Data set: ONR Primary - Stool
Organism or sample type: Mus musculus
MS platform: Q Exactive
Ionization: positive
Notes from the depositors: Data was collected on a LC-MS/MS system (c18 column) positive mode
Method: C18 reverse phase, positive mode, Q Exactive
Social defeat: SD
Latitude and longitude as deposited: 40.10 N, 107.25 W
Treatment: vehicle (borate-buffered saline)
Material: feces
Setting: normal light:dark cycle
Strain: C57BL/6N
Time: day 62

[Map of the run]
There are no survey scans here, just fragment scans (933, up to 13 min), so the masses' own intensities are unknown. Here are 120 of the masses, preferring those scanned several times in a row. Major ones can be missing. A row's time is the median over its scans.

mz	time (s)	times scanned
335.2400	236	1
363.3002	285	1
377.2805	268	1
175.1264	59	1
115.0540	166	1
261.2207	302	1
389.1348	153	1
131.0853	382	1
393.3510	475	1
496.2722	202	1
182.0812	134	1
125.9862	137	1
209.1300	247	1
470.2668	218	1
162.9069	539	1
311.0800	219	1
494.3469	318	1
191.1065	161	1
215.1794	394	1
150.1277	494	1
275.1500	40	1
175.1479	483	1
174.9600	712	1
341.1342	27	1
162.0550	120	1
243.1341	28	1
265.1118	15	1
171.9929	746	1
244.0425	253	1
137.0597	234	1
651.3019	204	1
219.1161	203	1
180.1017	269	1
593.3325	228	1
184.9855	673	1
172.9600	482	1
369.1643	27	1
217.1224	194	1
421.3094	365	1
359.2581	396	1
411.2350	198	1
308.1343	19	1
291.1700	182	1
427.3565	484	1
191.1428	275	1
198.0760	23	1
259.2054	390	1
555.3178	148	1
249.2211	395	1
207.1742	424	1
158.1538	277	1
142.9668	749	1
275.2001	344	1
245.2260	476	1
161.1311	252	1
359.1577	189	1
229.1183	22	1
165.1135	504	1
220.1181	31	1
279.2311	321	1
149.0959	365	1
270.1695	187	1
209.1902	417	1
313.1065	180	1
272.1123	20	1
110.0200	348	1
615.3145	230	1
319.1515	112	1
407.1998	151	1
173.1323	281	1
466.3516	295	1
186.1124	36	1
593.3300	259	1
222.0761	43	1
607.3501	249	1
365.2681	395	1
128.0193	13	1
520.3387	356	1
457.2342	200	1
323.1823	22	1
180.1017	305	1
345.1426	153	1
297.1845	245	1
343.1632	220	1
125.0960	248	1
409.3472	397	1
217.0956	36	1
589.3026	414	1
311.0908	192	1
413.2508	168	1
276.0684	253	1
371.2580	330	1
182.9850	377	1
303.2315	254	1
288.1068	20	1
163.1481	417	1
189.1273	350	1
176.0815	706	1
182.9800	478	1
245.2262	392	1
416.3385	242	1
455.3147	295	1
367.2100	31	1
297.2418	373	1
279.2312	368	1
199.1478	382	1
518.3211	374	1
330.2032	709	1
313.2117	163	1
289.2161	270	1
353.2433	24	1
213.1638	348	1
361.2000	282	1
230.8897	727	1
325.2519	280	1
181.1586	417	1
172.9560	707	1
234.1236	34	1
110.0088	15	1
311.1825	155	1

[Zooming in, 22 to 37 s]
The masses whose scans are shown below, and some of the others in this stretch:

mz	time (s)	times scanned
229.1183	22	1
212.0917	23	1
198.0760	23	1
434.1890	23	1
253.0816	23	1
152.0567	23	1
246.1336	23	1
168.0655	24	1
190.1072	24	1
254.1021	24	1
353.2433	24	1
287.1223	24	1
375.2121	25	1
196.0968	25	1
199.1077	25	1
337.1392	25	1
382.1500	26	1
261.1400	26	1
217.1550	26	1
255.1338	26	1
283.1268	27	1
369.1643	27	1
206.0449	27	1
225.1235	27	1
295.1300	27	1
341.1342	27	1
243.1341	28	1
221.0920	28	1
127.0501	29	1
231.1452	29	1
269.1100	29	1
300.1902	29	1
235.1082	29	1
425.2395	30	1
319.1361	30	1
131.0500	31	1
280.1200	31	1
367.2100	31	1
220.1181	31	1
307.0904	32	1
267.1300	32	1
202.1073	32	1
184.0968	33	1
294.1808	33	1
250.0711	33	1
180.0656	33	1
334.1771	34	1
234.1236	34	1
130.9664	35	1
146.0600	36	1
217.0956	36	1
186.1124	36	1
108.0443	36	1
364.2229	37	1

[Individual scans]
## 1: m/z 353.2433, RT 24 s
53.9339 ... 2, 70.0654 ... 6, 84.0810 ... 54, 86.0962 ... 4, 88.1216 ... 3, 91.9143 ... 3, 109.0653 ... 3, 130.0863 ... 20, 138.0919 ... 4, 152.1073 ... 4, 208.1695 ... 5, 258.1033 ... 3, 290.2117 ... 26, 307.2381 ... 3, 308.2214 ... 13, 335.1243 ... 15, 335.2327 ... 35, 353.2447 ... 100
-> Ion formula C19H33N2O4+; adduct and structure open. Confidence 0.99. Class: Carboxylic acids and derivatives.
Chance of each structure for C19H32N2O4 [M+H]+:
  35% CC(C)CC(=NCCCCC(N)C(=O)O)C1=C(O)CC(C)(C)CC1=O
  65% something else
Annotated peaks:
  353.2447 C19H33N2O4+ (precursor)
  335.2327 C19H31N2O3+ (H2O lost)
  308.2214 C18H30NO3+ (CH3NO lost)
  307.2381 C18H31N2O2+ (CH2O2 lost)
  290.2117 C18H28NO2+ (CH5NO2 lost)
  208.1695 C13H22NO+ (C6H11NO3 lost)
  152.1073 C9H14NO+
  138.0919 C8H12NO+
  130.0863 C6H12NO2+
  109.0653 C7H9O+
  86.0962 C5H12N+
  84.0810 C5H10N+
  70.0654 C4H8N+

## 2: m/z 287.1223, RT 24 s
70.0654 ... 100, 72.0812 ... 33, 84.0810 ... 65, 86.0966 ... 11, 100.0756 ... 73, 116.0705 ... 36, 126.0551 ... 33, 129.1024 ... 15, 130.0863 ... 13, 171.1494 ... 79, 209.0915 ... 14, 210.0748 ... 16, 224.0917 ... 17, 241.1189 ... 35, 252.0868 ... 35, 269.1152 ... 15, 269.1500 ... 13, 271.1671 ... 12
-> Formula candidates: C12H19N2O6+, score 0.80. Top candidate: [M+H]+ of C12H18N2O6. Assuming C12H19N2O6+: assigned product ions: 252.0868 C12H14NO5+, 241.1189 C11H17N2O4+, 224.0917 C11H14NO4+, 209.0915 C10H13N2O3+, 171.1494 C9H19N2O+, 130.0863 C6H12NO2+, 129.1024 C6H13N2O+, 126.0551 C6H8NO2+, 116.0705 C5H10NO2+, 100.0756 C5H10NO+, 86.0966 C5H12N+, 84.0810 C5H10N+, 72.0812 C4H10N+, 70.0654 C4H8N+.

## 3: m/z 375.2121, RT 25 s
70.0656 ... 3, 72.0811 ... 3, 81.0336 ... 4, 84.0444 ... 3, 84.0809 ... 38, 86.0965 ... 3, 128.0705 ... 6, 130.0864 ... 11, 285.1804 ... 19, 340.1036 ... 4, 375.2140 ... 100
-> Tentative composition C17H31N2O7+. This ion alone may not settle the call. Confidence 0.65.
Annotated peaks:
  375.2140 C17H31N2O7+ (precursor)
  285.1804 C14H25N2O4+ (C3H6O3 lost)
  130.0864 C6H12NO2+
  128.0705 C6H10NO2+
  86.0965 C5H12N+
  84.0809 C5H10N+
  84.0444 C4H6NO+
  81.0336 C5H5O+
  72.0811 C4H10N+
  70.0656 C4H8N+

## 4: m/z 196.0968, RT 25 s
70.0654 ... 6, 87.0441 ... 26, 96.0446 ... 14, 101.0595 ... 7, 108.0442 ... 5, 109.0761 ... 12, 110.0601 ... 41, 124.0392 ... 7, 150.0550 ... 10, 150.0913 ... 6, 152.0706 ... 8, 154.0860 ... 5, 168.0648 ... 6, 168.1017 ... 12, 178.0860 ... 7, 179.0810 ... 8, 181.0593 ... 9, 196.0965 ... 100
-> Ion formula C10H14NO3+; adduct and structure open. Confidence 0.99.
Annotated peaks:
  196.0965 C10H14NO3+ (precursor)
  178.0860 C10H12NO2+ (H2O lost)
  168.1017 C9H14NO2+ (CO lost)
  168.0648 C8H10NO3+ (C2H4 lost)
  154.0860 C8H12NO2+ (C2H2O lost)
  152.0706 C8H10NO2+ (C2H4O lost)
  150.0913 C9H12NO+ (CH2O2 lost)
  150.0550 C8H8NO2+ (C2H6O lost)
  124.0392 C6H6NO2+ (C4H8O lost)
  110.0601 C6H8NO+ (C4H6O2 lost)
  108.0442 C6H6NO+ (C4H8O2 lost)
  101.0595 C5H9O2+ (C5H5NO lost)
  96.0446 C5H6NO+ (C5H8O2 lost)
  87.0441 C4H7O2+ (C6H7NO lost)
  70.0654 C4H8N+ (C6H6O3 lost)

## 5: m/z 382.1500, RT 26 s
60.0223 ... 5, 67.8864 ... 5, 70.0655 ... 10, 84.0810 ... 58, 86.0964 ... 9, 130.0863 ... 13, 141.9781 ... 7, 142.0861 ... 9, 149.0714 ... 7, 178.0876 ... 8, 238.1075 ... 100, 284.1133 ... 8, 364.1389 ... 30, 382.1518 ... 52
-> Precursor loses H2O to 364.1389. Low-mass fragments fit 142.0861 C7H12NO2+, 130.0863 C6H12NO2+, 86.0964 C5H12N+, 84.0810 C5H10N+, 70.0655 C4H8N+. Possible markers: 84.0810 (lysine or pipecolate immonium).

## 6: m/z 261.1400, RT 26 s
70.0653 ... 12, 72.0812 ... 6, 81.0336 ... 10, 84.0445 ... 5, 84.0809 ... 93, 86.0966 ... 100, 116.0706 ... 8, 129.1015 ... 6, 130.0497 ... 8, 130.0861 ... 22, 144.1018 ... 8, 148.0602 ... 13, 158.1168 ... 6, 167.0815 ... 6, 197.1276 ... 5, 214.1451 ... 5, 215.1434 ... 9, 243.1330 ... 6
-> Low-mass fragments fit 116.0706 C5H10NO2+, 86.0966 C5H12N+, 84.0809 C5H10N+, 84.0445 C4H6NO+, 72.0812 C4H10N+, 70.0653 C4H8N+. Possible markers: 86.0966 (leucine or isoleucine immonium), 84.0809 (lysine or pipecolate immonium).

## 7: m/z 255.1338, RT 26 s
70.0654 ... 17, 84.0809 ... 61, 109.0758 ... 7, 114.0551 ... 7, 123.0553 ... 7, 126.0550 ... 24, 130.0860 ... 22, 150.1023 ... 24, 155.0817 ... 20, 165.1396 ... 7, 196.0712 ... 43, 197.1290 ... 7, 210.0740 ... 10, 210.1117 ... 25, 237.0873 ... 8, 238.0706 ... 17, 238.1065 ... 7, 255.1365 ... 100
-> Precursor loses NH3 to 238.1065, CH3NO to 210.1117, C6H10O4 to 109.0758. Low-mass fragments fit 155.0817 C7H11N2O2+, 150.1023 C8H12N3+, 126.0550 C6H8NO2+, 123.0553 C6H7N2O+, 114.0551 C5H8NO2+, 109.0758 C6H9N2+, 84.0809 C5H10N+, 70.0654 C4H8N+. Possible markers: 84.0809 (lysine or pipecolate immonium), 70.0654 (proline immonium).

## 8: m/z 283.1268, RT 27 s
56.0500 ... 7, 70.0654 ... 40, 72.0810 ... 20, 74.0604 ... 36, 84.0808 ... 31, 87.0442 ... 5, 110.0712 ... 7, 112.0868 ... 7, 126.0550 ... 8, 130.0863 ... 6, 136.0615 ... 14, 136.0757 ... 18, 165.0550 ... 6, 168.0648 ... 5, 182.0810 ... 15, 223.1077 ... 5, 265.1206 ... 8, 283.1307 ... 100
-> Low-mass fragments fit 130.0863 C6H12NO2+, 126.0550 C6H8NO2+, 112.0868 C5H10N3+, 110.0712 C5H8N3+, 87.0442 C4H7O2+, 84.0808 C5H10N+, 74.0604 C3H8NO+, 72.0810 C4H10N+, 70.0654 C4H8N+, 56.0500 C3H6N+. Possible markers: 110.0712 (histidine immonium), 84.0808 (lysine or pipecolate immonium), 70.0654 (proline immonium).

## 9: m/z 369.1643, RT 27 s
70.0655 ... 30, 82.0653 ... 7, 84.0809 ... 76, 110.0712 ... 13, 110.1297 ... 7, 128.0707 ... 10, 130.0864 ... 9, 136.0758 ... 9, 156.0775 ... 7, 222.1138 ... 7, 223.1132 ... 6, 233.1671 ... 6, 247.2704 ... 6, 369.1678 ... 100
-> Low-mass fragments fit 136.0758 C8H10NO+, 130.0864 C6H12NO2+, 128.0707 C6H10NO2+, 110.0712 C5H8N3+, 84.0809 C5H10N+, 82.0653 C5H8N+, 70.0655 C4H8N+. Possible markers: 110.0712 (histidine immonium), 84.0809 (lysine or pipecolate immonium), 70.0655 (proline immonium).

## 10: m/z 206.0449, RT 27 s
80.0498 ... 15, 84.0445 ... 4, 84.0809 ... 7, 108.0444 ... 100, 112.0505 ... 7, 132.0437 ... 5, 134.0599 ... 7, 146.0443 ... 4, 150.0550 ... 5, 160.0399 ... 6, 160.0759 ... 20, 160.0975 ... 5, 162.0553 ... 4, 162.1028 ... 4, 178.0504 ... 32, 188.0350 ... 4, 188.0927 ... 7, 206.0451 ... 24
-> Ion formula C10H8NO4+; adduct and structure open. A better scan would help confirm this. Confidence 0.96.
Annotated peaks:
  206.0451 C10H8NO4+ (precursor)
  188.0350 C10H6NO3+ (H2O lost)
  178.0504 C9H8NO3+ (CO lost)
  160.0399 C9H6NO2+ (CH2O2 lost)
  150.0550 C8H8NO2+ (C2O2 lost)
  134.0599 C8H8NO+ (C2O3 lost)
  132.0437 C8H6NO+ (C2H2O3 lost)
  108.0444 C6H6NO+ (C4H2O3 lost)

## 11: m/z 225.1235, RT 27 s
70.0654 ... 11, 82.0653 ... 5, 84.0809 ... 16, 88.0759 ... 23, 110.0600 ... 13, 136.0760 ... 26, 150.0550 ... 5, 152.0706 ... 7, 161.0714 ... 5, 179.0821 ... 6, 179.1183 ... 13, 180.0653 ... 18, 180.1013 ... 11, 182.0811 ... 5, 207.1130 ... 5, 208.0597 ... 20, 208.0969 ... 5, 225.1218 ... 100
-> Precursor loses CH3NO to 180.1013, C2H7N to 180.0653, CH2O2 to 179.1183, C2H6O to 179.0821. Low-mass fragments fit 152.0706 C8H10NO2+, 136.0760 C8H10NO+, 110.0600 C6H8NO+, 88.0759 C4H10NO+, 84.0809 C5H10N+, 82.0653 C5H8N+, 70.0654 C4H8N+. Possible markers: 136.0760 (tyrosine immonium), 84.0809 (lysine or pipecolate immonium), 70.0654 (proline immonium).

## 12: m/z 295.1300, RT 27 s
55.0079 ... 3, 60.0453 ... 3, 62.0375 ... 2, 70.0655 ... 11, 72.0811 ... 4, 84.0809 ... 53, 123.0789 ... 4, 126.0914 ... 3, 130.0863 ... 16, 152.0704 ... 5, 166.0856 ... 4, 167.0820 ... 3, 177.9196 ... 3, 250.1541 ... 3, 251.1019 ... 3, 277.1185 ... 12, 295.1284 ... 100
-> C14H19N2O5+; most likely C14H18N2O5 as [M+H]+. No structure assigned. Confidence 0.73.
Chance of each structure for C14H18N2O5 [M+H]+:
  33% 2-[(5-amino-1-carboxypentyl)carbamoyl]benzoic acid, NCCCCC(NC(=O)c1ccccc1C(=O)O)C(=O)O
  8% 2-[[(5S)-5-amino-5-carboxypentyl]carbamoyl]benzoic acid, NC(CCCCNC(=O)c1ccccc1C(=O)O)C(=O)O
  59% something else
Annotated peaks:
  295.1284 C14H19N2O5+ (precursor)
  277.1185 C14H17N2O4+ (H2O lost)
  251.1019 C12H15N2O4+ (C2H4O lost)
  167.0820 C8H11N2O2+ (C6H8O3 lost)
  166.0856 C9H12NO2+ (C5H7NO3 lost)
  152.0704 C8H10NO2+ (C6H9NO3 lost)
  130.0863 C6H12NO2+ (C8H7NO3 lost)
  126.0914 C7H12NO+ (C7H7NO4 lost)
  84.0809 C5H10N+
  72.0811 C4H10N+
  70.0655 C4H8N+
  60.0453 C2H6NO+

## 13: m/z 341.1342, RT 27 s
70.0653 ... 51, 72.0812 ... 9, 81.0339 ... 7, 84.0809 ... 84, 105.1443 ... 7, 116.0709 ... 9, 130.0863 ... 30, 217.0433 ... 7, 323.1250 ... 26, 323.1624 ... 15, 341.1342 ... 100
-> Tentative composition C15H21N2O7+. This ion alone may not settle the call. Confidence 0.54.
Annotated peaks:
  341.1342 C15H21N2O7+ (precursor)
  323.1250 C15H19N2O6+ (H2O lost)
  130.0863 C6H12NO2+
  116.0709 C5H10NO2+
  84.0809 C5H10N+
  81.0339 C5H5O+
  72.0812 C4H10N+
  70.0653 C4H8N+

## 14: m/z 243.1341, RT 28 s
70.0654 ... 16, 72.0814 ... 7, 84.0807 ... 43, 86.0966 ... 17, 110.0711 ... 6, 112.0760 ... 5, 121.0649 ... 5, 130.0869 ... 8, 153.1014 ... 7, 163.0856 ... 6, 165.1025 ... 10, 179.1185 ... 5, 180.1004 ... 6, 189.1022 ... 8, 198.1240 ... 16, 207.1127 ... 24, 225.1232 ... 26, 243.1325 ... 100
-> Ion formula C11H19N2O4+; adduct and structure open. Confidence 0.97. Class: Carboxylic acids and derivatives.
Annotated peaks:
  243.1325 C11H19N2O4+ (precursor)
  225.1232 C11H17N2O3+ (H2O lost)
  207.1127 C11H15N2O2+ (2 H2O lost)
  189.1022 C11H13N2O+ (3 H2O lost)
  179.1185 C10H15N2O+ (CH2O2 + H2O lost)
  165.1025 C9H13N2O+ (C2H6O3 lost)
  163.0856 C9H11N2O+
  153.1014 C8H13N2O+ (C3H6O3 lost)
  130.0869 C6H12NO2+ (C5H7NO2 lost)
  121.0649 C8H9O+ (C3H10N2O3 lost)
  112.0760 C6H10NO+ (C5H9NO3 lost)
  86.0966 C5H12N+ (C6H7NO4 lost)
  84.0807 C5H10N+ (C6H9NO4 lost)
  72.0814 C4H10N+ (C7H9NO4 lost)
  70.0654 C4H8N+ (C7H11NO4 lost)

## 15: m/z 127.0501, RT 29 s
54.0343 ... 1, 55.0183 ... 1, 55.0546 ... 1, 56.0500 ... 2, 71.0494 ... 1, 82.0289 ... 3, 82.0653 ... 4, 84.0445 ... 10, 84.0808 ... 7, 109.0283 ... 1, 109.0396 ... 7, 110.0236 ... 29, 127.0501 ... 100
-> C5H6N2O2, seen as [M+H]+. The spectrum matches Thymine, c1(=O)[nH]cc(C)c(=O)[nH]1 (MSI level 2). Class: Diazines.
Annotated peaks:
  127.0501 C5H7N2O2+ (precursor)
  110.0236 C5H4NO2+ (NH3 lost)
  109.0396 C5H5N2O+ (H2O lost)
  84.0445 C4H6NO+ (HNCO lost)
  82.0289 C4H4NO+ (CH3NO lost)
  56.0500 C3H6N+ (C2HNO2 lost)
  54.0343 C3H4N+ (C2H3NO2 lost)

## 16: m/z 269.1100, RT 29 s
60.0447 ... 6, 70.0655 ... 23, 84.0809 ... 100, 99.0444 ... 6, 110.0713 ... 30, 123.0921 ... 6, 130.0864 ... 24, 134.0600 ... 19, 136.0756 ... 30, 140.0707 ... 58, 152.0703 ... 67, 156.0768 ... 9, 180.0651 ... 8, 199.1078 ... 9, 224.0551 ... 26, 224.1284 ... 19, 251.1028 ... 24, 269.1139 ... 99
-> Low-mass fragments fit 140.0707 C7H10NO2+, 130.0864 C6H12NO2+, 123.0921 C7H11N2+, 99.0444 C5H7O2+, 84.0809 C5H10N+, 70.0655 C4H8N+, 60.0447 C2H6NO+. Possible markers: 84.0809 (lysine or pipecolate immonium), 70.0655 (proline immonium). Formula candidates: C10H18N2NaO5+, score 0.18.

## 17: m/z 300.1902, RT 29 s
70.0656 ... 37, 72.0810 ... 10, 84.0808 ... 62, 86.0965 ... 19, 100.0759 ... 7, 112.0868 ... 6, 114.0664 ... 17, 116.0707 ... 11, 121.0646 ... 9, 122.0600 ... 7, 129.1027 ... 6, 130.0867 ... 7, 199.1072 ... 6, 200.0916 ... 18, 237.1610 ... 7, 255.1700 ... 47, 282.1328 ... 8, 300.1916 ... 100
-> Tentative composition C14H26N3O4+. A better scan would help confirm this. Confidence 0.66.
Annotated peaks:
  300.1916 C14H26N3O4+ (precursor)
  255.1700 C13H23N2O3+ (CH3NO lost)
  200.0916 C9H14NO4+ (C5H12N2 lost)
  199.1072 C9H15N2O3+ (C5H11NO lost)
  130.0867 C6H12NO2+ (C8H14N2O2 lost)
  129.1027 C6H13N2O+ (C8H13NO3 lost)
  122.0600 C7H8NO+ (C7H18N2O3 lost)
  121.0646 C8H9O+ (C6H17N3O3 lost)
  116.0707 C5H10NO2+ (C9H16N2O2 lost)
  114.0664 C4H8N3O+ (C10H18O3 lost)
  112.0868 C5H10N3+ (C9H16O4 lost)
  100.0759 C5H10NO+
  86.0965 C5H12N+
  84.0808 C5H10N+
  72.0810 C4H10N+
  70.0656 C4H8N+

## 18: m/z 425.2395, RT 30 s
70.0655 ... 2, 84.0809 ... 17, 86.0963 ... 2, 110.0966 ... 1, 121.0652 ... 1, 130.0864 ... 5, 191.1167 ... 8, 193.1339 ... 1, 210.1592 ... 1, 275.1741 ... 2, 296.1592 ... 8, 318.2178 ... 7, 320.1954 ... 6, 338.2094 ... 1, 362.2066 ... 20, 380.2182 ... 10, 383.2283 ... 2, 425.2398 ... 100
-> C20H33N4O6+; most likely C20H32N4O6 as [M+H]+. No structure assigned. Confidence 0.72. Class: Carboxylic acids and derivatives.
Annotated peaks:
  425.2398 C20H33N4O6+ (precursor)
  383.2283 C18H31N4O5+ (C2H2O lost)
  380.2182 C19H30N3O5+ (CH3NO lost)
  362.2066 C19H28N3O4+ (CH5NO2 lost)
  318.2178 C18H28N3O2+ (C2H5NO4 lost)
  296.1592 C14H22N3O4+ (C6H11NO2 lost)
  210.1592 C11H20N3O+
  193.1339 C11H17N2O+
  130.0864 C6H12NO2+
  121.0652 C8H9O+
  110.0966 C7H12N+
  86.0963 C5H12N+
  84.0809 C5H10N+
  70.0655 C4H8N+

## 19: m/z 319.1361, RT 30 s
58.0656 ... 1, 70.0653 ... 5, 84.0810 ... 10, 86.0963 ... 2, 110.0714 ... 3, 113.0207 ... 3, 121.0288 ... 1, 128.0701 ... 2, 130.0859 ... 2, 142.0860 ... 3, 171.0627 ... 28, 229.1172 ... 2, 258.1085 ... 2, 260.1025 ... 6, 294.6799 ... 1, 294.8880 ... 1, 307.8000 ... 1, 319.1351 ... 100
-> Low-mass fragments fit 110.0714 C5H8N3+, 86.0963 C5H12N+, 84.0810 C5H10N+, 70.0653 C4H8N+. Possible markers: 84.0810 (lysine or pipecolate immonium), 70.0653 (proline immonium).

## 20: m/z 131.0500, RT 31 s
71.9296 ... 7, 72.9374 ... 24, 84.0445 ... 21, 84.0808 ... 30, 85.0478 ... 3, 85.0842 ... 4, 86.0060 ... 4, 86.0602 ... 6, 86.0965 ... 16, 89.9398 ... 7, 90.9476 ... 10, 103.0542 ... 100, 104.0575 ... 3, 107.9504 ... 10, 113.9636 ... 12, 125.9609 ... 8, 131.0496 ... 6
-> Precursor loses CO to 103.0542. Low-mass fragments fit 103.0542 C8H7+, 84.0808 C5H10N+. Possible markers: 84.0808 (lysine or pipecolate immonium).

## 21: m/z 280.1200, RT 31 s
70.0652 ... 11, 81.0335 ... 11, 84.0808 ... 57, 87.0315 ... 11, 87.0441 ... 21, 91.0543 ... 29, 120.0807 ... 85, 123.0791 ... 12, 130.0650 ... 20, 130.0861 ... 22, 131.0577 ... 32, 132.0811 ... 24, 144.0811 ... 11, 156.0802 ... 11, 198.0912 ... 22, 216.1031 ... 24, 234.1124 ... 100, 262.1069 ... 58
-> Likely metal adduct ion. Confidence 0.55.

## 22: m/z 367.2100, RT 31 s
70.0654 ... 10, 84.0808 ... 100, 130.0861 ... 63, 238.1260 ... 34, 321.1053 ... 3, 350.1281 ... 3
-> Low-mass fragments fit 130.0861 C6H12NO2+, 84.0808 C5H10N+, 70.0654 C4H8N+. Possible markers: 84.0808 (lysine or pipecolate immonium).

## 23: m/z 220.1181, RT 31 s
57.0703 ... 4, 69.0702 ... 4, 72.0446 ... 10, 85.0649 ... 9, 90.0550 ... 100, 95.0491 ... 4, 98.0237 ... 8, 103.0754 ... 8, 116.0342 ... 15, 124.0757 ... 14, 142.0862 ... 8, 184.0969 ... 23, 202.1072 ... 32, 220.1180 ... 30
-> Neutral formula C9H17NO5 ([M+H]+); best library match pantothenic acid, SMILES CC(C)(CO)C(O)C(=O)NCCC(=O)O. (Organic oxygen compounds > Organooxygen compounds).
Annotated peaks:
  220.1180 C9H18NO5+ (precursor)
  202.1072 C9H16NO4+ (H2O lost)
  184.0969 C9H14NO3+ (2 H2O lost)
  142.0862 C7H12NO2+ (C2H6O3 lost)
  124.0757 C7H10NO+
  116.0342 C4H6NO3+ from *C(=O)NCCC(=O)O
  103.0754 C5H11O2+ from *C(O)C(C)(C)CO
  98.0237 C4H4NO2+
  95.0491 C6H7O+
  90.0550 C3H8NO2+ (C6H10O3 lost)
  85.0649 C5H9O+ (C4H9NO4 lost)
  72.0446 C3H6NO+ (C6H12O4 lost)
  69.0702 C5H9+ (C4H9NO5 lost)
  57.0703 C4H9+ (C5H9NO5 lost)

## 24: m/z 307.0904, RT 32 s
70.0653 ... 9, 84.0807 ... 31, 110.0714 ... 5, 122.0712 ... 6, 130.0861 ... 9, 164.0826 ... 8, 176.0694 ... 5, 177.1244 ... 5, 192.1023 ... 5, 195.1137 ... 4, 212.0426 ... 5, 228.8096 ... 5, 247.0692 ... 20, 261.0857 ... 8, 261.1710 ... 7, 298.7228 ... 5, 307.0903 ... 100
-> Tentative composition C12H16N2NaO6+. A better scan would help confirm this. Confidence 0.68.
Annotated peaks:
  307.0903 C12H16N2NaO6+ (precursor)
  261.0857 C11H14N2NaO4+ (CH2O2 lost)
  247.0692 C10H12N2NaO4+ (C2H4O2 lost)
  212.0426 C8H8N2O5+•
  195.1137 C10H15N2O2+ (C2HNaO4 lost)
  192.1023 C11H14NO2+ (CH2NNaO4 lost)
  164.0826 C10H12O2+•
  130.0861 C6H12NO2+ (C6H4NNaO4 lost)
  84.0807 C5H10N+
  70.0653 C4H8N+

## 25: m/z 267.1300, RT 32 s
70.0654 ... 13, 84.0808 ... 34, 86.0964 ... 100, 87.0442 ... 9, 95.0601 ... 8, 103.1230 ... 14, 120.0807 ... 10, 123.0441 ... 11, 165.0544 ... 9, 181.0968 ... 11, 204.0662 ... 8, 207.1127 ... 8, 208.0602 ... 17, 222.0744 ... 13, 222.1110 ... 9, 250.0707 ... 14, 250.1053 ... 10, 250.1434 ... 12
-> Low-mass fragments fit 103.1230 C5H15N2+, 95.0601 C5H7N2+, 87.0442 C4H7O2+, 86.0964 C5H12N+, 84.0808 C5H10N+, 70.0654 C4H8N+. Possible markers: 86.0964 (leucine or isoleucine immonium), 84.0808 (lysine or pipecolate immonium). Formula candidates: C8H19N4O6+, score 0.25.

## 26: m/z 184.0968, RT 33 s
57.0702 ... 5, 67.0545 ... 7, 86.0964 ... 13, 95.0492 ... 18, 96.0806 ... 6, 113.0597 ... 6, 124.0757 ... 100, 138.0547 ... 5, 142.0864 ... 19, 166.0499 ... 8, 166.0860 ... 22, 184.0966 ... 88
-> Comes out with scan 23, and together they fit one molecule, C9H17NO5, as [M+H]+ there and [M+H-2H2O]+ here. That would make the ion C9H14NO3+.
Annotated peaks:
  184.0966 C9H14NO3+ (precursor)
  166.0860 C9H12NO2+ (H2O lost)
  142.0864 C7H12NO2+ (C2H2O lost)
  138.0547 C7H8NO2+ (C2H6O lost)
  124.0757 C7H10NO+ (C2H4O2 lost)
  113.0597 C6H9O2+ (C3H5NO lost)
  96.0806 C6H10N+ (C3H4O3 lost)
  95.0492 C6H7O+ (C3H7NO2 lost)
  86.0964 C5H12N+ (C4H2O3 lost)
  67.0545 C5H7+ (C4H7NO3 lost)
  57.0702 C4H9+ (C5H5NO3 lost)

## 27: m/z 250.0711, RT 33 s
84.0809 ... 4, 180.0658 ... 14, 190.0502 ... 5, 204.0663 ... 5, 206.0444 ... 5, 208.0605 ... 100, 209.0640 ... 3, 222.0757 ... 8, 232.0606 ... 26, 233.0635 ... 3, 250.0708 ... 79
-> C12H12NO5+; most likely C12H11NO5 as [M+H]+. No structure assigned. Confidence 0.84.
Annotated peaks:
  250.0708 C12H12NO5+ (precursor)
  232.0606 C12H10NO4+ (H2O lost)
  222.0757 C11H12NO4+ (CO lost)
  208.0605 C10H10NO4+ (C2H2O lost)
  206.0444 C10H8NO4+ (C2H4O lost)
  204.0663 C11H10NO3+ (CH2O2 lost)
  190.0502 C10H8NO3+ (C2H4O2 lost)
  180.0658 C9H10NO3+ (C3H2O2 lost)

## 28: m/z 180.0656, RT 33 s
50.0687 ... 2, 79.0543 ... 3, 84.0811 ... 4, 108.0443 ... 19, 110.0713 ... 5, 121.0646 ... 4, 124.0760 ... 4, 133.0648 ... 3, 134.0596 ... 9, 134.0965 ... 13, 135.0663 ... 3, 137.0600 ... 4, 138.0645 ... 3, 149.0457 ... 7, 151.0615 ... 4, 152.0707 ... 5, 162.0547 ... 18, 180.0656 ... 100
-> Ion formula C9H10NO3+; adduct and structure open. Confidence 0.99.
Chance of each structure for C9H9NO3 [M+H]+:
  6% N-(3,4-dihydroxyphenyl)prop-2-enamide, C=CC(=O)Nc1ccc(O)c(O)c1
  5% Adrenochrome, CN1CC(O)C2=CC(=O)C(=O)C=C21
  89% something else
Annotated peaks:
  180.0656 C9H10NO3+ (precursor)
  162.0547 C9H8NO2+ (H2O lost)
  152.0707 C8H10NO2+ (CO lost)
  137.0600 C8H9O2+ (HNCO lost)
  134.0596 C8H8NO+ (CH2O2 lost)
  124.0760 C7H10NO+ (C2O2 lost)
  121.0646 C8H9O+ (CHNO2 lost)
  108.0443 C6H6NO+ (C3H4O2 lost)
  79.0543 C6H7+ (C3H3NO3 lost)

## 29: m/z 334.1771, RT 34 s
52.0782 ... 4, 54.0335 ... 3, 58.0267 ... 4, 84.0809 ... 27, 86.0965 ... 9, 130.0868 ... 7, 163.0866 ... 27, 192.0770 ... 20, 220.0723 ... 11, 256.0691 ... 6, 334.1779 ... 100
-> Low-mass fragments fit 130.0868 C6H12NO2+, 86.0965 C5H12N+, 84.0809 C5H10N+, 54.0335 C3H4N+. Possible markers: 86.0965 (leucine or isoleucine immonium), 84.0809 (lysine or pipecolate immonium). Formula candidates: C17H24N3O4+, score 0.11.

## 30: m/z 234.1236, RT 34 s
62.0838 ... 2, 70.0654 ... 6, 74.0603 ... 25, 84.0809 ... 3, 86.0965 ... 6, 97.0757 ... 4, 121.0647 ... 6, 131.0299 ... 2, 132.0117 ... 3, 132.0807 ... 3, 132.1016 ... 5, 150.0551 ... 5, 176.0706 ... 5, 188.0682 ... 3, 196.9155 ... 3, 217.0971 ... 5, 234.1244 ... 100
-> C12H16N3O2+; most likely C12H15N3O2 as [M+H]+. No structure assigned. A better scan would help confirm this. Confidence 0.73.
Annotated peaks:
  234.1244 C12H16N3O2+ (precursor)
  217.0971 C12H13N2O2+ (NH3 lost)
  176.0706 C10H10NO2+ (C2H6N2 lost)
  150.0551 C8H8NO2+ (C4H8N2 lost)
  132.0807 C9H10N+ (C3H6N2O2 lost)
  121.0647 C8H9O+ (C4H7N3O lost)
  97.0757 C5H9N2+ (C7H7NO2 lost)
  86.0965 C5H12N+ (C7H4N2O2 lost)
  84.0809 C5H10N+ (C7H6N2O2 lost)
  74.0603 C3H8NO+ (C9H8N2O lost)
  70.0654 C4H8N+ (C8H8N2O2 lost)

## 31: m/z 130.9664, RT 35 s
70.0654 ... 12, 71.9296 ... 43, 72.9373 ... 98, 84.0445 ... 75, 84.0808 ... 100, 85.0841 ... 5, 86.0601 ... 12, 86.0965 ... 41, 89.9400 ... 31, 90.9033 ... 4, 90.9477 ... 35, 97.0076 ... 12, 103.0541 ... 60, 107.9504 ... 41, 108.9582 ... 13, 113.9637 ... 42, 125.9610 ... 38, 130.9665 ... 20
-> Likely iron adduct ion: FeC2H5NO2+. Confidence 0.97.

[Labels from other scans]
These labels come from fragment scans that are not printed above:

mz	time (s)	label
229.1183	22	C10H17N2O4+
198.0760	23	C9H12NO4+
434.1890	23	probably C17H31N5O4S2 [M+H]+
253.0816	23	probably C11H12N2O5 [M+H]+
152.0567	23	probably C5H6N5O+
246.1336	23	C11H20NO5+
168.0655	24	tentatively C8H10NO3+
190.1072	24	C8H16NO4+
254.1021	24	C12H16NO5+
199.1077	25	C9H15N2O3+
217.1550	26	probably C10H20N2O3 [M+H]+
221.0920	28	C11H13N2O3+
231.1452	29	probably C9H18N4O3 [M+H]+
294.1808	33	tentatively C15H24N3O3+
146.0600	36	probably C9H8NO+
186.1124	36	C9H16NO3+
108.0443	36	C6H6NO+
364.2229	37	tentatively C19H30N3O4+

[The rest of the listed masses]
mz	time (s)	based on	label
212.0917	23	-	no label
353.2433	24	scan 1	C19H33N2O4+
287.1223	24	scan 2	no label
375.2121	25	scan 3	tentatively C17H31N2O7+
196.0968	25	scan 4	C10H14NO3+
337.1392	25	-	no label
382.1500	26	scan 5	no label
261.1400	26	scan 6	no label
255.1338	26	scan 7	no label
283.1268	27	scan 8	no label
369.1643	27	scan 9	no label
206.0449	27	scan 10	probably C10H8NO4+
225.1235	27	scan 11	no label
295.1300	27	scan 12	probably C14H18N2O5 [M+H]+
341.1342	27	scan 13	tentatively C15H21N2O7+
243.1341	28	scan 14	C11H19N2O4+
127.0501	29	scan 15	putatively Thymine, C5H6N2O2 [M+H]+
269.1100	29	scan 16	no label
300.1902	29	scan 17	tentatively C14H26N3O4+
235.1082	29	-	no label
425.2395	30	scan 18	probably C20H32N4O6 [M+H]+
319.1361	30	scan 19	no label
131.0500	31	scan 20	no label
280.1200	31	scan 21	probably a metal adduct ion
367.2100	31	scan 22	no label
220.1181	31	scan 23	putatively pantothenic acid, C9H17NO5 [M+H]+
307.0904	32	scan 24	tentatively C12H16N2NaO6+
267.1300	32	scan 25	no label
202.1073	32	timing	probably [M+H-H2O]+ of the molecule that gives 220.1181 (putatively pantothenic acid)
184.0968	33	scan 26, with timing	probably [M+H-2H2O]+ of the molecule that gives 220.1181 (putatively pantothenic acid)
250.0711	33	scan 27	probably C12H11NO5 [M+H]+
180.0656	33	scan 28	C9H10NO3+
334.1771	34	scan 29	no label
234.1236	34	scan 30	probably C12H15N3O2 [M+H]+
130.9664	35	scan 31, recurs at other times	probably an iron adduct ion (perhaps background, or a peak's tail)
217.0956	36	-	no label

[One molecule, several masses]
- At 31 s, 3 masses probably come from one molecule, putatively pantothenic acid (C9H17NO5): 220.1181 [M+H]+, 202.1073 [M+H-H2O]+ and 184.0968 [M+H-2H2O]+.